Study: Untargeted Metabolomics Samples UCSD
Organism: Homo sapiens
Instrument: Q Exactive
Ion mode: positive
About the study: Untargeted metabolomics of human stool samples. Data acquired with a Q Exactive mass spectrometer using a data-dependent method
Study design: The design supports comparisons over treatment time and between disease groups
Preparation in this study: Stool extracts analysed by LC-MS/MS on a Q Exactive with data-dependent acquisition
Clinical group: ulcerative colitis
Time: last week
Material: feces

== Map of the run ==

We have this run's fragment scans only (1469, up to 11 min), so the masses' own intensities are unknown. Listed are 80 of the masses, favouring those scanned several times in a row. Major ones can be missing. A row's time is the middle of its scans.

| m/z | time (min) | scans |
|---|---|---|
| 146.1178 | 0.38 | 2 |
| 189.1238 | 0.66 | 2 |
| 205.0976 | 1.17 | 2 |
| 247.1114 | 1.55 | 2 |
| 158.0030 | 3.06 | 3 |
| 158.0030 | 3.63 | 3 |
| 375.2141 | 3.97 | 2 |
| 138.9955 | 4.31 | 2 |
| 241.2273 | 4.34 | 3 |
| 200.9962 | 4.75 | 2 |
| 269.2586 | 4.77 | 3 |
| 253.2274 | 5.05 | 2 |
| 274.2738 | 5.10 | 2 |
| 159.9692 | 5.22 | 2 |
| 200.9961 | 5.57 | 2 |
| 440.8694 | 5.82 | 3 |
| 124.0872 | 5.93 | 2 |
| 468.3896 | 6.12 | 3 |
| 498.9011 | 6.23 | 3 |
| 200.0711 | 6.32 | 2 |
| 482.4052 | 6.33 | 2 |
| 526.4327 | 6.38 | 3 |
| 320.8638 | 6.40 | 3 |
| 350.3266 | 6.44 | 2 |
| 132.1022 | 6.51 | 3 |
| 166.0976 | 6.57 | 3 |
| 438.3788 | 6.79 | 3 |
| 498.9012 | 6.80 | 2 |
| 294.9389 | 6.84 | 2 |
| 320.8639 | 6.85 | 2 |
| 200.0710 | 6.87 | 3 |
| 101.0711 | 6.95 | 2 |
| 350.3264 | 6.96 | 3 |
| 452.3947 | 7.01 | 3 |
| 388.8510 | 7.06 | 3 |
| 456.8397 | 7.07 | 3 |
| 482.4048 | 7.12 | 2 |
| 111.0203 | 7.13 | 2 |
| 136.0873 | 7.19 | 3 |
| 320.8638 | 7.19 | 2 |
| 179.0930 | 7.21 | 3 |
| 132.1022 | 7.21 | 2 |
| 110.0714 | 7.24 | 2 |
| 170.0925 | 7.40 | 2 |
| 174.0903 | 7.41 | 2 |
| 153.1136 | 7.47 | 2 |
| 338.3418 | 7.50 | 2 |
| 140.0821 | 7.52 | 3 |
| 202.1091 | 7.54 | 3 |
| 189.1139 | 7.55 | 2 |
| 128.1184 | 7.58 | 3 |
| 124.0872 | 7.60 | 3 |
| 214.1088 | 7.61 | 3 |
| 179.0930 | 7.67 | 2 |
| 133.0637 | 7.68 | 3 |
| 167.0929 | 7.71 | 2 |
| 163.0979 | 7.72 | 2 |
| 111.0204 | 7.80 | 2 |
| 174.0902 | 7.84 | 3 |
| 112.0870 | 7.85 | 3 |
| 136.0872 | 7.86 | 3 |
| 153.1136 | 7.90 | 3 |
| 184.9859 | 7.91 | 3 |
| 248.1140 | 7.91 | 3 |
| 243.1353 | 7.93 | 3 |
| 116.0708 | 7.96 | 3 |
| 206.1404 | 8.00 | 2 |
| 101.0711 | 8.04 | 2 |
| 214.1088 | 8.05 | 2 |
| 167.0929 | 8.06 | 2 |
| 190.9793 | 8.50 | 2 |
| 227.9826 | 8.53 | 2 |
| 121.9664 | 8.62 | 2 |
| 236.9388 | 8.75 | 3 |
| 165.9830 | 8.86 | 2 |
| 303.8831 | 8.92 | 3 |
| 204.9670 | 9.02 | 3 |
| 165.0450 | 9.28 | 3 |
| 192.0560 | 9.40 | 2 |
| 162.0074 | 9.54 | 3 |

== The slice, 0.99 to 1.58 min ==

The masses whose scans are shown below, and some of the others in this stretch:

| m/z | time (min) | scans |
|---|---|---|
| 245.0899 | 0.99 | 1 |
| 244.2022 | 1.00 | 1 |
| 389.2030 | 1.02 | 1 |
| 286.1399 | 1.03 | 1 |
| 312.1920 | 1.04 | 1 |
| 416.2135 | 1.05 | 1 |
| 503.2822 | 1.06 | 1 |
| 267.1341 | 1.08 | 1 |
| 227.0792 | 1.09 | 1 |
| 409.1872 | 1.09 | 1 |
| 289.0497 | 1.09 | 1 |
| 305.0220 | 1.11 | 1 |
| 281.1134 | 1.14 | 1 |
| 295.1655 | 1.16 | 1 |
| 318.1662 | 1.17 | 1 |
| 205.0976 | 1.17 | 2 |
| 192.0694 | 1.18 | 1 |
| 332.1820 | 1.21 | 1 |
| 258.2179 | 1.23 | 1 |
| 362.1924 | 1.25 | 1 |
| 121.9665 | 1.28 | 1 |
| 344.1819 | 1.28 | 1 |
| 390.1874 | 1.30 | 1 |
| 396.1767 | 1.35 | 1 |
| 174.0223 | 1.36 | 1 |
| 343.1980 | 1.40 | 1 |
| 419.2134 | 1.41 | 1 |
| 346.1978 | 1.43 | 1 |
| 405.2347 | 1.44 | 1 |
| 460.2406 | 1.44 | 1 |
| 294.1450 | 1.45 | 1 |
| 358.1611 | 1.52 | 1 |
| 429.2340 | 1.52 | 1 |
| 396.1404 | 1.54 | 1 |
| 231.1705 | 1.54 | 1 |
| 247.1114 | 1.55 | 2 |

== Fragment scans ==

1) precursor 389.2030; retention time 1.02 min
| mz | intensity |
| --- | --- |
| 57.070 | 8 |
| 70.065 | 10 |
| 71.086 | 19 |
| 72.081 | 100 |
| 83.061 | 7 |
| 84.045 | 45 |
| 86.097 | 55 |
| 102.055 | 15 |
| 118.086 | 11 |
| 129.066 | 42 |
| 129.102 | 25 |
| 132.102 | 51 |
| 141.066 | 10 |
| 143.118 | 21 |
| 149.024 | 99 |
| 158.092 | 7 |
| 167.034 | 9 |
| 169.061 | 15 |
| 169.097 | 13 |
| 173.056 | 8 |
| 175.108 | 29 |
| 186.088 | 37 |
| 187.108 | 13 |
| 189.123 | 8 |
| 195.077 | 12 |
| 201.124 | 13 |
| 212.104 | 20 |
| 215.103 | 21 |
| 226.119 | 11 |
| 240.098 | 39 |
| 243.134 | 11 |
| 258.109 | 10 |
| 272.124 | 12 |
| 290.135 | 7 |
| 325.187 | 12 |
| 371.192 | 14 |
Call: Likely formula C16H28N4O7 ([M+H]+, ion C16H29N4O7+). Likely class: Polypeptides.
Peak assignments:
  57.070 C4H9+
  70.065 C4H8N+
  71.086 C5H11+
  72.081 C4H10N+
  83.061 C4H7N2+
  84.045 C4H6NO+
  86.097 C5H12N+
  102.055 C4H8NO2+
  118.086 C5H12NO2+
  129.066 C5H9N2O2+
  129.102 C6H13N2O+
  132.102 C6H14NO2+
  141.066 C6H9N2O2+
  143.118 C7H15N2O+
  149.024 C8H5O3+
  158.092 C6H12N3O2+
  167.034 C8H7O4+
  169.061 C7H9N2O3+
  169.097 C8H13N2O2+
  173.056 C6H9N2O4+
  175.108 C7H15N2O3+
  186.088 C7H12N3O3+
  187.108 C8H15N2O3+
  189.123 C8H17N2O3+
  195.077 C9H11N2O3+
  201.124 C9H17N2O3+
  212.104 C9H14N3O3+
  215.103 C9H15N2O4+
  226.119 C10H16N3O3+
  240.098 C10H14N3O4+
  243.134 C11H19N2O4+
  258.109 C10H16N3O5+
  272.124 C11H18N3O5+
  290.135 C11H20N3O6+ loss of C5H9NO
  325.187 C15H25N4O4+ loss of CH2O2 + H2O
  371.192 C16H27N4O6+ loss of H2O

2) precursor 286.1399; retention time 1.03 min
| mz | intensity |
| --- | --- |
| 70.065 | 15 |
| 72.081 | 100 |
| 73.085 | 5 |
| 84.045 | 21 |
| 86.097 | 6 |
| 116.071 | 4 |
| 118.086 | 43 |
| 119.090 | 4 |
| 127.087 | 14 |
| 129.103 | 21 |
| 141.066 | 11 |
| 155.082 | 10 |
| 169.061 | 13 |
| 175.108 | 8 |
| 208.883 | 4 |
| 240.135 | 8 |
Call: Likely formula C12H19N3O5 ([M+H]+, ion C12H20N3O5+).
Peak assignments:
  70.065 C4H8N+
  72.081 C4H10N+
  84.045 C4H6NO+
  86.097 C5H12N+
  116.071 C5H10NO2+
  118.086 C5H12NO2+
  127.087 C6H11N2O+
  129.103 C6H13N2O+
  141.066 C6H9N2O2+
  155.082 C7H11N2O2+
  169.061 C7H9N2O3+
  175.108 C7H15N2O3+
  240.135 C11H18N3O3+ loss of CH2O2
Chance of each structure:
  CC(C)C(NC(=O)CNC(=O)C1CCC(=O)N1)C(=O)O as [M+H]+ (in silico): 0.19
  Glu-Gly-Val, CC(C)C(NC(=O)CNC(=O)C(N)CCC(=O)O)C(=O)O as [M+H-H2O]+: 0.05
  none of these: 0.76

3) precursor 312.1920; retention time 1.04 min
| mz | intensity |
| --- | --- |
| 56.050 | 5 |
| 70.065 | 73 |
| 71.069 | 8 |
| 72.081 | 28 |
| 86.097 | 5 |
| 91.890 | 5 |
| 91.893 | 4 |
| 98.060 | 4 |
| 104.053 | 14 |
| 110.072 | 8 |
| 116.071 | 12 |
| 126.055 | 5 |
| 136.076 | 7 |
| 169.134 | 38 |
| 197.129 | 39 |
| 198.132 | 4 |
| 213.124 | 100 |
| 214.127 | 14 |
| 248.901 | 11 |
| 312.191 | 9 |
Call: [M+H]+ of C15H25N3O4. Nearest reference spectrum Val-pro-pro, CC(C)C(N)C(=O)N1CCCC1C(=O)N1CCCC1C(=O)O; the fit is partial, so an isomer is as likely.
Peak assignments:
  70.065 C4H8N+
  72.081 C4H10N+
  116.071 C5H10NO2+
  169.134 C9H17N2O+
  197.129 C10H17N2O2+
  213.124 C10H17N2O3+ loss of C5H9NO
  312.191 precursor

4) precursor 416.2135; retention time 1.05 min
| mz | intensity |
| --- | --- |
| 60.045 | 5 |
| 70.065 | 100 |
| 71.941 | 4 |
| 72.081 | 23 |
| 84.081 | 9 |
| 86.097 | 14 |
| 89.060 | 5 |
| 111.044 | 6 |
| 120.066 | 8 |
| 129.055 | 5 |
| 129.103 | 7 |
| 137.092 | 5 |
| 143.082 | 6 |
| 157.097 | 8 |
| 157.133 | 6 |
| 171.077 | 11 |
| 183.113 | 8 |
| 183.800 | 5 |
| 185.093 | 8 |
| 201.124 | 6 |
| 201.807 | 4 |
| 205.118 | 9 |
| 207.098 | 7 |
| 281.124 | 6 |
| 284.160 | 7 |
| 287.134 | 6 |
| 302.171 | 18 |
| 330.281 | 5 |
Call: Likely formula C17H29N5O7 ([M+H]+, ion C17H30N5O7+). A better scan would help confirm this.
Peak assignments:
  60.045 C2H6NO+
  70.065 C4H8N+
  72.081 C4H10N+
  84.081 C5H10N+
  86.097 C5H12N+
  89.060 C4H9O2+
  111.044 C6H7O2+
  120.066 C4H10NO3+
  129.055 C6H9O3+
  129.103 C6H13N2O+
  137.092 C4H13N2O3+
  143.082 C6H11N2O2+
  157.097 C7H13N2O2+
  157.133 C8H17N2O+
  171.077 C7H11N2O3+
  183.113 C9H15N2O2+
  185.093 C8H13N2O3+
  201.124 C9H17N2O3+
  205.118 C8H17N2O4+
  207.098 C7H15N2O5+
  281.124 C12H17N4O4+
  284.160 C13H22N3O4+
  287.134 C11H19N4O5+
  302.171 C13H24N3O5+

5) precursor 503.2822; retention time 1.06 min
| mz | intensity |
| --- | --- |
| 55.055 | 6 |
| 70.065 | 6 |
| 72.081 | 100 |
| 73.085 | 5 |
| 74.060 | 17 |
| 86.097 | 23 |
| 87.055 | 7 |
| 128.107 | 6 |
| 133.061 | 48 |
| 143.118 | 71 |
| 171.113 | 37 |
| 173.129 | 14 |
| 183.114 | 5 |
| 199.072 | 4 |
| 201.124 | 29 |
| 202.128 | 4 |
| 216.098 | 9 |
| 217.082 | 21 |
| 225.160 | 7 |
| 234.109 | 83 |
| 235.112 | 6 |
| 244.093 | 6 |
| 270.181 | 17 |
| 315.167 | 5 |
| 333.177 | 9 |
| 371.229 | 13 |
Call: Likely formula C21H38N6O8 ([M+H]+, ion C21H39N6O8+).
Peak assignments:
  55.055 C4H7+
  70.065 C4H8N+
  72.081 C4H10N+
  74.060 C3H8NO+
  86.097 C5H12N+
  87.055 C3H7N2O+
  128.107 C7H14NO+
  133.061 C4H9N2O3+
  143.118 C7H15N2O+
  171.113 C8H15N2O2+
  173.129 C8H17N2O2+
  183.114 C9H15N2O2+
  199.072 C8H11N2O4+
  201.124 C9H17N2O3+
  216.098 C8H14N3O4+
  217.082 C8H13N2O5+
  225.160 C12H21N2O2+
  234.109 C8H16N3O5+
  244.093 C9H14N3O5+
  270.181 C13H24N3O3+
  315.167 C13H23N4O5+
  333.177 C13H25N4O6+
  371.229 C17H31N4O5+

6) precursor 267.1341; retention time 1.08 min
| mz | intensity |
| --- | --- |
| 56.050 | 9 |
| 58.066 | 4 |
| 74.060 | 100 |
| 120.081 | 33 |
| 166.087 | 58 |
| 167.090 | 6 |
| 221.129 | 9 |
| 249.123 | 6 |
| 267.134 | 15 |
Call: Putatively H-Thr-Phe-OH (C13H18N2O4, [M+H]+): CC(O)C(N)C(=O)NC(Cc1ccccc1)C(=O)O.
Peak assignments:
  56.050 C3H6N+
  58.066 C3H8N+
  74.060 C3H8NO+
  120.081 C8H10N+ phenylalanine immonium
  166.087 C9H12NO2+ from *NC(Cc1ccccc1)C(=O)O
  221.129 C12H17N2O2+ loss of CH2O2
  249.123 C13H17N2O3+ loss of H2O
  267.134 precursor

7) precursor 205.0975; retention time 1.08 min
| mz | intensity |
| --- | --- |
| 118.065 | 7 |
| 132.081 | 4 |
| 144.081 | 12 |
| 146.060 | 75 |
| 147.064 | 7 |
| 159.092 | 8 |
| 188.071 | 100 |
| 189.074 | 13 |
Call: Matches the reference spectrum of Tryptophan. Formula C11H12N2O2, ion [M+H]+, structure c1cccc2c(CC(N)C(=O)O)c[nH]c12. Alternative with the same formula: O=C(O)CNCc1c[nH]c2ccccc12.
Peak assignments:
  118.065 C8H8N+ loss of C3H5NO2
  132.081 C9H10N+ loss of C2H3NO2
  144.081 C10H10N+ loss of CH3NO2
  146.060 C9H8NO+ loss of C2H5NO
  159.092 C10H11N2+ loss of CH2O2
  188.071 C11H10NO2+ loss of NH3

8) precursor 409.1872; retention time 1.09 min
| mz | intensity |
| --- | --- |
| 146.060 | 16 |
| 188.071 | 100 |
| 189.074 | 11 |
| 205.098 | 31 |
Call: Appears at about the same time as scan 7, and the two masses fit one molecule, C11H12N2O2, as [M+H]+ there and [2M+H]+ here. So this ion is probably C22H25N4O4+.
Peak assignments:
  146.060 C9H8NO+
  188.071 C11H10NO2+
  205.098 C11H13N2O2+

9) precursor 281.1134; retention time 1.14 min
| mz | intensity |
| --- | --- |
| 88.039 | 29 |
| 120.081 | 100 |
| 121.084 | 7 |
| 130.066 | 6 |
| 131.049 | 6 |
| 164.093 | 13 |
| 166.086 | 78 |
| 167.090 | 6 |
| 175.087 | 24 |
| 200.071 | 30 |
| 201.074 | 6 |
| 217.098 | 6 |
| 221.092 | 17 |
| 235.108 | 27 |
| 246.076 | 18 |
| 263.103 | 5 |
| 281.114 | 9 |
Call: [M+H]+, C13H16N2O5, NC(CC(=O)O)C(O)=NC(Cc1ccccc1)C(=O)O, Asp-Phe [level 2].
Peak assignments:
  88.039 C3H6NO2+
  120.081 C8H10N+ phenylalanine immonium
  130.066 C9H8N+
  131.049 C9H7O+
  166.086 C9H12NO2+
  175.087 C10H11N2O+
  200.071 C12H10NO2+
  217.098 C12H13N2O2+ loss of CH2O2 + H2O
  221.092 C11H13N2O3+ from *C(N)C(O)=NC(Cc1ccccc1)C(=O)O
  235.108 C12H15N2O3+ loss of CH2O2
  246.076 C13H12NO4+ loss of H2O + NH3
  263.103 C13H15N2O4+ loss of H2O
  281.114 precursor

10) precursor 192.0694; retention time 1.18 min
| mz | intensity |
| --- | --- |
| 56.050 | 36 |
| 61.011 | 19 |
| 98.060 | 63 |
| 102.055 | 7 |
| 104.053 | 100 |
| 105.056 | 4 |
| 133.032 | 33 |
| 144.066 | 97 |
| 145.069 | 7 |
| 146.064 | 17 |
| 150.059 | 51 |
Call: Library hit: N-acetyl-dl-methionine; C7H13NO3S; [M+H]+; CSCCC(NC(C)=O)C(=O)O. Alternative with the same formula: CCCC(=O)NC(CS)C(=O)O.
Peak assignments:
  56.050 C3H6N+
  61.011 C2H5S+
  98.060 C5H8NO+ loss of C2H6O2S
  102.055 C4H8NO2+ loss of C3H6OS
  104.053 C4H10NS+ loss of C3H4O3
  133.032 C5H9O2S+ loss of C2H5NO
  144.066 C6H10NO3+ loss of CH4S
  146.064 C6H12NOS+ loss of CH2O2
  150.059 C5H12NO2S+ loss of C2H2O

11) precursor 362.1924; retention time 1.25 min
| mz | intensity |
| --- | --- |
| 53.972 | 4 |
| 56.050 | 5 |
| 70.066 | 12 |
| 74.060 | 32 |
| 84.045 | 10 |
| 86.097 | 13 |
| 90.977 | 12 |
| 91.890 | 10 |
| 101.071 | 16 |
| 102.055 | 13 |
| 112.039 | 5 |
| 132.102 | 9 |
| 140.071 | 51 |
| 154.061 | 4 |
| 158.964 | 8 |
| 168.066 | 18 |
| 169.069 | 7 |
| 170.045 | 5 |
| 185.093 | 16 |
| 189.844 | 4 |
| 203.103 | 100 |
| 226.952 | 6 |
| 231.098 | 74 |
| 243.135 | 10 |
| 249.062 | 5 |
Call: Likely formula C15H27N3O7 ([M+H]+, ion C15H28N3O7+).
Peak assignments:
  56.050 C3H6N+
  70.066 C4H8N+
  74.060 C3H8NO+
  84.045 C4H6NO+
  86.097 C5H12N+
  101.071 C4H9N2O+
  102.055 C4H8NO2+
  112.039 C5H6NO2+
  132.102 C6H14NO2+
  140.071 C7H10NO2+
  154.061 C6H8N3O2+
  168.066 C8H10NO3+
  170.045 C7H8NO4+
  185.093 C8H13N2O3+
  203.103 C8H15N2O4+
  231.098 C9H15N2O5+
  243.135 C11H19N2O4+
Chance of each structure for C15H27N3O7 [M+H]+:
  Thr-Glu-Leu, CC(C)CC(NC(=O)C(CCC(=O)O)NC(=O)C(N)C(C)O)C(=O)O: 0.07
  Thr-Glu-Ile, CCC(C)C(NC(=O)C(CCC(=O)O)NC(=O)C(N)C(C)O)C(=O)O: 0.04
  none of these: 0.89

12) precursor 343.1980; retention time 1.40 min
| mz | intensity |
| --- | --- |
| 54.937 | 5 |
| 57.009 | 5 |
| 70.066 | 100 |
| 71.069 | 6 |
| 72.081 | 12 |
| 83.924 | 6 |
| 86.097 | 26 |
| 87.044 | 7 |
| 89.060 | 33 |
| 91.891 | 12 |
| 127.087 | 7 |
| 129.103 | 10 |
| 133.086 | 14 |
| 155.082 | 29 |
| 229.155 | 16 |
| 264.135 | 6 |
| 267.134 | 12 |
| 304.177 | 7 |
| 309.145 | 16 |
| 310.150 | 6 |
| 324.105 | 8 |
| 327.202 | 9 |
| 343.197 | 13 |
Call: Likely formula C15H26N4O5 ([M+H]+, ion C15H27N4O5+).
Peak assignments:
  70.066 C4H8N+
  72.081 C4H10N+
  86.097 C5H12N+
  87.044 C4H7O2+
  89.060 C4H9O2+
  127.087 C6H11N2O+
  129.103 C6H13N2O+
  133.086 C6H13O3+
  155.082 C7H11N2O2+
  229.155 C11H21N2O3+
  264.135 C13H18N3O3+
  267.134 C13H19N2O4+ loss of C2H8N2O
  343.197 precursor

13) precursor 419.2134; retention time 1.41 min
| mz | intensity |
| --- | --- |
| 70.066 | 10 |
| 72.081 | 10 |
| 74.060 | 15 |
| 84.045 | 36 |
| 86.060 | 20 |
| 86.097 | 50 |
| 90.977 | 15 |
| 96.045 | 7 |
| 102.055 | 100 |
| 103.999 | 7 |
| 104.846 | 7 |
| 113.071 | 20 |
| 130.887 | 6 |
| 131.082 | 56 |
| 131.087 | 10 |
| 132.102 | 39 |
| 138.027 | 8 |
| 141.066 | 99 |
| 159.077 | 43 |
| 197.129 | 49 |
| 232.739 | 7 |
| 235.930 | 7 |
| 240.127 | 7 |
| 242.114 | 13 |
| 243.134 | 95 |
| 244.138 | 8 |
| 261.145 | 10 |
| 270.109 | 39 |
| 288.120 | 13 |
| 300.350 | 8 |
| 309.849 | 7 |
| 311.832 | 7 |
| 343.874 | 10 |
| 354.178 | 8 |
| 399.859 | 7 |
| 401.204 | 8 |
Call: Likely formula C17H30N4O8 ([M+H]+, ion C17H31N4O8+).
Peak assignments:
  70.066 C4H8N+
  72.081 C4H10N+
  74.060 C3H8NO+
  84.045 C4H6NO+
  86.060 C4H8NO+
  86.097 C5H12N+
  96.045 C5H6NO+
  102.055 C4H8NO2+
  103.999 C2H2NO4+
  113.071 C5H9N2O+
  131.082 C5H11N2O2+
  131.087 C10H11+
  132.102 C6H14NO2+
  141.066 C6H9N2O2+
  159.077 C6H11N2O3+
  197.129 C10H17N2O2+
  242.114 C10H16N3O4+
  243.134 C11H19N2O4+
  261.145 C11H21N2O5+
  270.109 C11H16N3O5+
  288.120 C11H18N3O6+
  401.204 C17H29N4O7+ loss of H2O

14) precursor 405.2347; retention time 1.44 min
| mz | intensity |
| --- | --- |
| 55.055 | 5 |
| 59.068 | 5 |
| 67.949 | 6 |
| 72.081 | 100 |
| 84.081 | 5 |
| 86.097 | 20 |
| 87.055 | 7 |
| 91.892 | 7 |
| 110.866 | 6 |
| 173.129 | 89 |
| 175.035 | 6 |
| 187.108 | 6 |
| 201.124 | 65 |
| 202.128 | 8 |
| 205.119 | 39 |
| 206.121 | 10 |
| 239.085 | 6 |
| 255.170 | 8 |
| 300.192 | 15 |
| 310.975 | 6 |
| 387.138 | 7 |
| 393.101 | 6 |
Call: Likely formula C17H32N4O7 ([M+H]+, ion C17H33N4O7+).
Peak assignments:
  55.055 C4H7+
  72.081 C4H10N+
  84.081 C5H10N+
  86.097 C5H12N+
  87.055 C3H7N2O+
  173.129 C8H17N2O2+
  175.035 C5H7N2O5+
  187.108 C8H15N2O3+
  201.124 C9H17N2O3+
  205.119 C8H17N2O4+
  255.170 C13H23N2O3+
  300.192 C14H26N3O4+
Chance of each structure for C17H32N4O7 [M+H]+:
  CC(C)CC(NC(=O)C(N)CO)C(=O)NC(C(=O)NC(CO)C(=O)O)C(C)C (in silico): 0.11
  none of these: 0.89

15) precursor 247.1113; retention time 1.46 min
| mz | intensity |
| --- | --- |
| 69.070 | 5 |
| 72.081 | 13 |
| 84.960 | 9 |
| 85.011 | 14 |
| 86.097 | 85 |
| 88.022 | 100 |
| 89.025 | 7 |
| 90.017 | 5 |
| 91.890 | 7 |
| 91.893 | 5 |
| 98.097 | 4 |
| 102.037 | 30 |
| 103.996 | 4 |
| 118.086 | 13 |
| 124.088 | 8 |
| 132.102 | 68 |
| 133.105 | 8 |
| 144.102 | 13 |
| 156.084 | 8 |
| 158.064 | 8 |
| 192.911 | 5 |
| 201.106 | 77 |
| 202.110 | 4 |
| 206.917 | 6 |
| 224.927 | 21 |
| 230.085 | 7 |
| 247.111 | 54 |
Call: Likely formula C10H18N2O3S ([M+H]+, ion C10H19N2O3S+).
Peak assignments:
  69.070 C5H9+
  72.081 C4H10N+
  85.011 C4H5S+
  86.097 C5H12N+
  88.022 C3H6NS+
  98.097 C6H12N+
  102.037 C4H8NS+
  118.086 C5H12NO2+
  132.102 C6H14NO2+
  144.102 C7H14NO2+
  156.084 C8H14NS+ loss of C2H5NO3
  158.064 C7H12NOS+ loss of C3H7NO2
  201.106 C9H17N2OS+ loss of CH2O2
  230.085 C10H16NO3S+ loss of NH3
  247.111 precursor
Chance of each structure for C10H18N2O3S [M+H]+:
  3-methyl-2-(1,3-thiazolidine-4-carbonylamino)pentanoic acid, CCC(C)C(NC(=O)C1CSCN1)C(=O)O: 0.14
  4-methyl-2-(1,3-thiazolidine-4-carbonylamino)pentanoic acid, CC(C)CC(NC(=O)C1CSCN1)C(=O)O: 0.05
  none of these: 0.81

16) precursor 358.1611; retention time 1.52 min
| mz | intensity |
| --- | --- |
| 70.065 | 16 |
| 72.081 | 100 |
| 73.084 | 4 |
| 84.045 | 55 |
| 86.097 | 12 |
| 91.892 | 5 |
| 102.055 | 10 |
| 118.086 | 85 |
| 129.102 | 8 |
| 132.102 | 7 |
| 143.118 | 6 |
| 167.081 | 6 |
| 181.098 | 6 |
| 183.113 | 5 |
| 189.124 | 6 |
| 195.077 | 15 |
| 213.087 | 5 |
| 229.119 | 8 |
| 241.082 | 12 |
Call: Composition C15H24N3O7+; not identified further.
Peak assignments:
  70.065 C4H8N+
  72.081 C4H10N+
  84.045 C4H6NO+
  86.097 C5H12N+
  102.055 C4H8NO2+
  118.086 C5H12NO2+
  129.102 C6H13N2O+
  132.102 C6H14NO2+
  143.118 C7H15N2O+
  167.081 C8H11N2O2+
  181.098 C9H13N2O2+
  183.113 C9H15N2O2+
  189.124 C8H17N2O3+
  195.077 C9H11N2O3+
  213.087 C9H13N2O4+
  229.119 C10H17N2O4+
  241.082 C10H13N2O5+

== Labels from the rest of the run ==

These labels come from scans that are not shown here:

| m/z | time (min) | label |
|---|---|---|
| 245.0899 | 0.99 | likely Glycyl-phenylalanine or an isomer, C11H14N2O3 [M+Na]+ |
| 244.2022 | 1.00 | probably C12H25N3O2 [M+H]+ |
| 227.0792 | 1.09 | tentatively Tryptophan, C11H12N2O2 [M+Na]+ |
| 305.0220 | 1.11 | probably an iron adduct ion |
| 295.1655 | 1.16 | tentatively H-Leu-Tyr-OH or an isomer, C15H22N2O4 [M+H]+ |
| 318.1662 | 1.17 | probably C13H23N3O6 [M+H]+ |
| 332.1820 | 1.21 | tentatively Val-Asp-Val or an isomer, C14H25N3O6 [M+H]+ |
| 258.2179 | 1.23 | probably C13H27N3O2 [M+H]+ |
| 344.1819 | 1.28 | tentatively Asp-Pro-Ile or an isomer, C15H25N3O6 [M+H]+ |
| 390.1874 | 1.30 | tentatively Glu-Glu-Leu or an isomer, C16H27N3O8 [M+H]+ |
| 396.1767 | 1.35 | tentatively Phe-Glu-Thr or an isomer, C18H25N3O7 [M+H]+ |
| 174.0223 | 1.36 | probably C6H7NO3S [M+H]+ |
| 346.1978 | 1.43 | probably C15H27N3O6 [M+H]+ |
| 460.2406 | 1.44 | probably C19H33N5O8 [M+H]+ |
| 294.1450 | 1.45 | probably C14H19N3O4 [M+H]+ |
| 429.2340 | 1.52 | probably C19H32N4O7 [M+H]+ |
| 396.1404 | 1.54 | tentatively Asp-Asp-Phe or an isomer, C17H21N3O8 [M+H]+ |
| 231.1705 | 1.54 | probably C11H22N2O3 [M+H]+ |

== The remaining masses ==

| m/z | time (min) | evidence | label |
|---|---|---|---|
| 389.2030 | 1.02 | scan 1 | probably C16H28N4O7 [M+H]+ |
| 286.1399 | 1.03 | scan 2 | probably C12H19N3O5 [M+H]+ |
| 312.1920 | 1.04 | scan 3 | tentatively Val-pro-pro or an isomer, C15H25N3O4 [M+H]+ |
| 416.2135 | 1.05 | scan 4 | probably C17H29N5O7 [M+H]+ |
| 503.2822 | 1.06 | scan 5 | probably C21H38N6O8 [M+H]+ |
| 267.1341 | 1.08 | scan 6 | putatively H-Thr-Phe-OH, C13H18N2O4 [M+H]+ |
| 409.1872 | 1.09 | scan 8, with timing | probably [2M+H]+ of the molecule that gives 205.0976 (putatively Tryptophan or an isomer) |
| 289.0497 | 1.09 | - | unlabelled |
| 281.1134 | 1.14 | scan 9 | putatively Asp-Phe, C13H16N2O5 [M+H]+ |
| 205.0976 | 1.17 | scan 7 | putatively Tryptophan or an isomer, C11H12N2O2 [M+H]+ |
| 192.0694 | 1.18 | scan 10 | putatively N-acetyl-dl-methionine or an isomer, C7H13NO3S [M+H]+ |
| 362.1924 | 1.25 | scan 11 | probably C15H27N3O7 [M+H]+ |
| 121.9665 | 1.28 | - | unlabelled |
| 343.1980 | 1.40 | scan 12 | probably C15H26N4O5 [M+H]+ |
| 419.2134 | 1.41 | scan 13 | probably C17H30N4O8 [M+H]+ |
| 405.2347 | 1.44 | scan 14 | probably C17H32N4O7 [M+H]+ |
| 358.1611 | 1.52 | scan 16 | C15H24N3O7+ |
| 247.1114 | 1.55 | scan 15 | probably C10H18N2O3S [M+H]+ |

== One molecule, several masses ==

- At 1.17 min, 2 masses probably come from one molecule, putatively Tryptophan or an isomer (C11H12N2O2): 205.0976 [M+H]+ and 409.1872 [2M+H]+.